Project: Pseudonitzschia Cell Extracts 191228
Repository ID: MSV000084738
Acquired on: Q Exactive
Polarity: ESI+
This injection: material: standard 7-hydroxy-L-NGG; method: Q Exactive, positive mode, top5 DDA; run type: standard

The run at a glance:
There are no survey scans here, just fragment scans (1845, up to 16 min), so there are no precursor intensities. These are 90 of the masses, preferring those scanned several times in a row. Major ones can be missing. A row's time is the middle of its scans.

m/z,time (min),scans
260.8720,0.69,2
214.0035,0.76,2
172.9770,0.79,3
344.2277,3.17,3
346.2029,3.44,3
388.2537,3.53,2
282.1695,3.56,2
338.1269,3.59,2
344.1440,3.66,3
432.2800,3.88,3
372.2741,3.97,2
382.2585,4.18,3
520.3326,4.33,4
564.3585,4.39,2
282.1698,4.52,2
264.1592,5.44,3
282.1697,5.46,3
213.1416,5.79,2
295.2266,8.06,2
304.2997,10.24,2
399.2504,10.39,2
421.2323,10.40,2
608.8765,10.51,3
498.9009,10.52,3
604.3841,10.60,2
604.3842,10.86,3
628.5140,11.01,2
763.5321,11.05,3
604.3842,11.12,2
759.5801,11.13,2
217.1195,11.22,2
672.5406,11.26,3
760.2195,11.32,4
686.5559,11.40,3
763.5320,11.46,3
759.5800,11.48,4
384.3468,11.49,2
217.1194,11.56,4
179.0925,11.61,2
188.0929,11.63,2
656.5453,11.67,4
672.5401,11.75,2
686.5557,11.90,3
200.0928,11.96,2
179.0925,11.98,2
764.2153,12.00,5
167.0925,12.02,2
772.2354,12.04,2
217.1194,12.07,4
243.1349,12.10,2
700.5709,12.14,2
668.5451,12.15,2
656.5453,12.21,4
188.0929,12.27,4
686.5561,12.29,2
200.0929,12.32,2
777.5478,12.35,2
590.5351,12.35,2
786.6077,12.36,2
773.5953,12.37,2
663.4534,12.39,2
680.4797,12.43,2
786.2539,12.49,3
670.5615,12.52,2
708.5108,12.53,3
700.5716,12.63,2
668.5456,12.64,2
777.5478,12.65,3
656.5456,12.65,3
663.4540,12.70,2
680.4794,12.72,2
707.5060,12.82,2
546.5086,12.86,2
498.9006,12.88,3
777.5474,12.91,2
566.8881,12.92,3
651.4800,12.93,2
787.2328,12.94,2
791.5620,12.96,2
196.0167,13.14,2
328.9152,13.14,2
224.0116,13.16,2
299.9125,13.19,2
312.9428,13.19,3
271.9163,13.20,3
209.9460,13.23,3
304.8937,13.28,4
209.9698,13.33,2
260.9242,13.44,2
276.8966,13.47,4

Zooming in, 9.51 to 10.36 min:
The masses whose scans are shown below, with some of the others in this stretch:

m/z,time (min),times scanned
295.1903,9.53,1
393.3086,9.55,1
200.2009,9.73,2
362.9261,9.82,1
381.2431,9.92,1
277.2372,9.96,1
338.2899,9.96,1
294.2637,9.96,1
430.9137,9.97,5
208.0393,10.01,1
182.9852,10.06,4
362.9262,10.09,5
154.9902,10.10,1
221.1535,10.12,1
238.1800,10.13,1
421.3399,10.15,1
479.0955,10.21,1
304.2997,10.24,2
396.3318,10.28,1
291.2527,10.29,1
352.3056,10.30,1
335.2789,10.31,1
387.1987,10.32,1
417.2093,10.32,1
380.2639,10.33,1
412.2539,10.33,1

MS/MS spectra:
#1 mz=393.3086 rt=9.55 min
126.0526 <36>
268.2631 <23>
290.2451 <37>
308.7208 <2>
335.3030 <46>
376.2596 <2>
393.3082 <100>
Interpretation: Tentative composition C21H42N2NaO3+.

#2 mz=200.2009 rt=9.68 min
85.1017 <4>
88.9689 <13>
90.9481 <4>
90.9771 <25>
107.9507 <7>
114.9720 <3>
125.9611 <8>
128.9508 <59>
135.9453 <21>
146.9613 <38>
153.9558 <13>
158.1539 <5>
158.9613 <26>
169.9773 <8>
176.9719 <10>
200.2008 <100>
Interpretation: Tentative composition C12H26NO+. Some main peaks are unassigned, so the spectrum may be mixed.

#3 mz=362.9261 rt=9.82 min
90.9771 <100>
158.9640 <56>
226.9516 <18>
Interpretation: Likely salt cluster ion. Estimated probability 0.80.

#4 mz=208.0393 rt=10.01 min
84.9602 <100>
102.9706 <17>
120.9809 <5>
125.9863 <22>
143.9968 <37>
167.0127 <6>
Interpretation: Likely calcium adduct ion: CaC7H10N3O2+. Estimated probability 0.80.

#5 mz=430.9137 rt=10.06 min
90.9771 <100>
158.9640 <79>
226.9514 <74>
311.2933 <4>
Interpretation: Likely salt cluster ion. Estimated probability 0.84.

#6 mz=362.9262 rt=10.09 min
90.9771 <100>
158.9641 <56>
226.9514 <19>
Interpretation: Likely salt cluster ion. Estimated probability 0.80.

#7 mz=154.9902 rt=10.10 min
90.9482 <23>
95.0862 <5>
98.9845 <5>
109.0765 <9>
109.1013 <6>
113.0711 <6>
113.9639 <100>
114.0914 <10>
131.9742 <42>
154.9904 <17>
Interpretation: Likely inorganic or metal-containing ion. Estimated probability 0.80.

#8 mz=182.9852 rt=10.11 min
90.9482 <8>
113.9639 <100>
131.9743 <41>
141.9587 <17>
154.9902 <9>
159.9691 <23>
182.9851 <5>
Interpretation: Likely inorganic or metal-containing ion. Estimated probability 0.80.

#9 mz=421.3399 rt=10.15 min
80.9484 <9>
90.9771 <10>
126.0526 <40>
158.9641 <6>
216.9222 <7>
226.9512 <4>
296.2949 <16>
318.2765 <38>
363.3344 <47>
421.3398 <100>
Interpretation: Composition C23H46N2NaO3+; not identified further.

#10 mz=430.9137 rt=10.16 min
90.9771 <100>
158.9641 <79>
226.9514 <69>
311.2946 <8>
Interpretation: Likely salt cluster ion. Estimated probability 0.84.

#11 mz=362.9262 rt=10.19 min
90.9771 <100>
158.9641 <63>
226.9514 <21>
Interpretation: Likely salt cluster ion. Estimated probability 0.80.

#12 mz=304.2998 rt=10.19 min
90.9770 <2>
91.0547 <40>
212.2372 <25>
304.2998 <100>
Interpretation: [M]+ of C21H38N: Benzododecinium, CCCCCCCCCCCC[N+](C)(C)Cc1ccccc1, or an isomer much like it. Estimated probability 0.97. Likely class: Benzene and substituted derivatives.
Assigned peaks: 91.0547: C7H7+; 212.2372: C14H30N+; 304.2998: C21H38N+ precursor

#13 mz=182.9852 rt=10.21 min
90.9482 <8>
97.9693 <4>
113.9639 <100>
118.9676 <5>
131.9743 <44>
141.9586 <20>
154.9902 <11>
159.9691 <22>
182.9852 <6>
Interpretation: Likely inorganic or metal-containing ion. Estimated probability 0.80.

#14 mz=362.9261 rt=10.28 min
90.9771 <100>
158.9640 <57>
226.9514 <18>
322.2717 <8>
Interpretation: Likely salt cluster ion. Estimated probability 0.80.

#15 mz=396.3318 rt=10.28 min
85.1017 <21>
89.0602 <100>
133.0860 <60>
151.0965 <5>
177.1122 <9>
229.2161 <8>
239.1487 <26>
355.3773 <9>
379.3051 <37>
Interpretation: [M+NH4]+ of C20H42O6; a weak lead is 2-[2-[2-[2-(2-decoxyethoxy)ethoxy]ethoxy]ethoxy]ethanol, CCCCCCCCCCOCCOCCOCCOCCOCCO or something close to it. Estimated probability 0.51. Likely class: Organooxygen compounds.
Assigned peaks: 85.1017: C6H13+; 89.0602: C4H9O2+; 133.0860: C6H13O3+; 151.0965: C6H15O4+; 177.1122: C8H17O4+; 239.1487: C10H23O6+

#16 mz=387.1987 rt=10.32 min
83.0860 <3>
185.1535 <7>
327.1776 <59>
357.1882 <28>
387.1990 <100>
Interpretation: Tentative composition C17H32NaO8+.

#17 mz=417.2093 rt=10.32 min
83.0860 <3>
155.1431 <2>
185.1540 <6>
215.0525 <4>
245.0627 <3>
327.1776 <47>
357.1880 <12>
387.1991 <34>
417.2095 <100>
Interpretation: Composition C18H34NaO9+; not identified further. Another ion of the same compound would help confirm this.

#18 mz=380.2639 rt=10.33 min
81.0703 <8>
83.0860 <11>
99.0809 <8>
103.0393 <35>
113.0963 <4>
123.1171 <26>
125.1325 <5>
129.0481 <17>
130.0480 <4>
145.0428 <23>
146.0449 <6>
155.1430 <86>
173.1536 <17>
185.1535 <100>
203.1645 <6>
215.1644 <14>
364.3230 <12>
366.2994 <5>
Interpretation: Tentative composition C18H38NO7+. Estimated probability 0.71.
Assigned peaks: 81.0703: C6H9+; 83.0860: C6H11+; 99.0809: C6H11O+; 103.0393: C4H7O3+; 113.0963: C7H13O+; 123.1171: C9H15+; 125.1325: C9H17+; 155.1430: C10H19O+; 173.1536: C10H21O2+; 185.1535: C11H21O2+; 203.1645: C11H23O3+; 215.1644: C12H23O3+

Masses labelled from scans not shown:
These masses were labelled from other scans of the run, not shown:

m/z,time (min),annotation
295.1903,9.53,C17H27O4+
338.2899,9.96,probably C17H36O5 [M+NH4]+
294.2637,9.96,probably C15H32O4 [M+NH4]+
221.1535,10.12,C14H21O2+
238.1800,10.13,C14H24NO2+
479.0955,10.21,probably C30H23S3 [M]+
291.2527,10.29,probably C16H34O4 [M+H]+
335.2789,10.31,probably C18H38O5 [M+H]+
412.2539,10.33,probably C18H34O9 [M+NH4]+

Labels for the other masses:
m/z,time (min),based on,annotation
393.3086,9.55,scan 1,tentatively C21H42N2NaO3+
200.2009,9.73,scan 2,tentatively C12H26NO+ (the spectrum may be mixed)
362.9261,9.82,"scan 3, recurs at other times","probably a salt cluster ion (perhaps background, or a peak's tail)"
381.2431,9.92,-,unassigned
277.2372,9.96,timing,probably [M+H]+ of the molecule that gives 294.2637 (C15H32O4)
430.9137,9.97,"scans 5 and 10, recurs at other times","probably a salt cluster ion (perhaps background, or a peak's tail)"
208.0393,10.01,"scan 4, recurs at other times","probably a calcium adduct ion (perhaps background, or a peak's tail)"
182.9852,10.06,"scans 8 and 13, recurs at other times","probably an inorganic or metal-containing ion (perhaps background, or a peak's tail)"
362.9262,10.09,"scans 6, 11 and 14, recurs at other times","probably a salt cluster ion (perhaps background, or a peak's tail)"
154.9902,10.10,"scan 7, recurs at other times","probably an inorganic or metal-containing ion (perhaps background, or a peak's tail)"
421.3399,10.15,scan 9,probably C23H46N2NaO3+
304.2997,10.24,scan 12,"Benzododecinium or an isomer, C21H38N [M]+, usually a lab contaminant"
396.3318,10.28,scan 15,"tentatively 2-[2-[2-[2-(2-decoxyethoxy)ethoxy]ethoxy]ethoxy]ethanol or an isomer, C20H42O6 [M+NH4]+, usually a lab contaminant"
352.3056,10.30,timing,probably [M+NH4]+ of the molecule that gives 335.2789 (C18H38O5)
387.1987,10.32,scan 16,tentatively C17H32NaO8+
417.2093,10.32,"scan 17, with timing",probably [M+Na]+ of the molecule that gives 412.2539 (C18H34O9)
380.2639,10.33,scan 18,tentatively C18H38NO7+

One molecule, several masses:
- At 9.96 min, 2 masses probably come from one molecule, C15H32O4: 294.2637 [M+NH4]+ and 277.2372 [M+H]+.
- At 10.31 min, 2 masses probably come from one molecule, C18H38O5: 335.2789 [M+H]+ and 352.3056 [M+NH4]+.
- At 10.33 min, 2 masses probably come from one molecule, C18H34O9: 412.2539 [M+NH4]+ and 417.2093 [M+Na]+.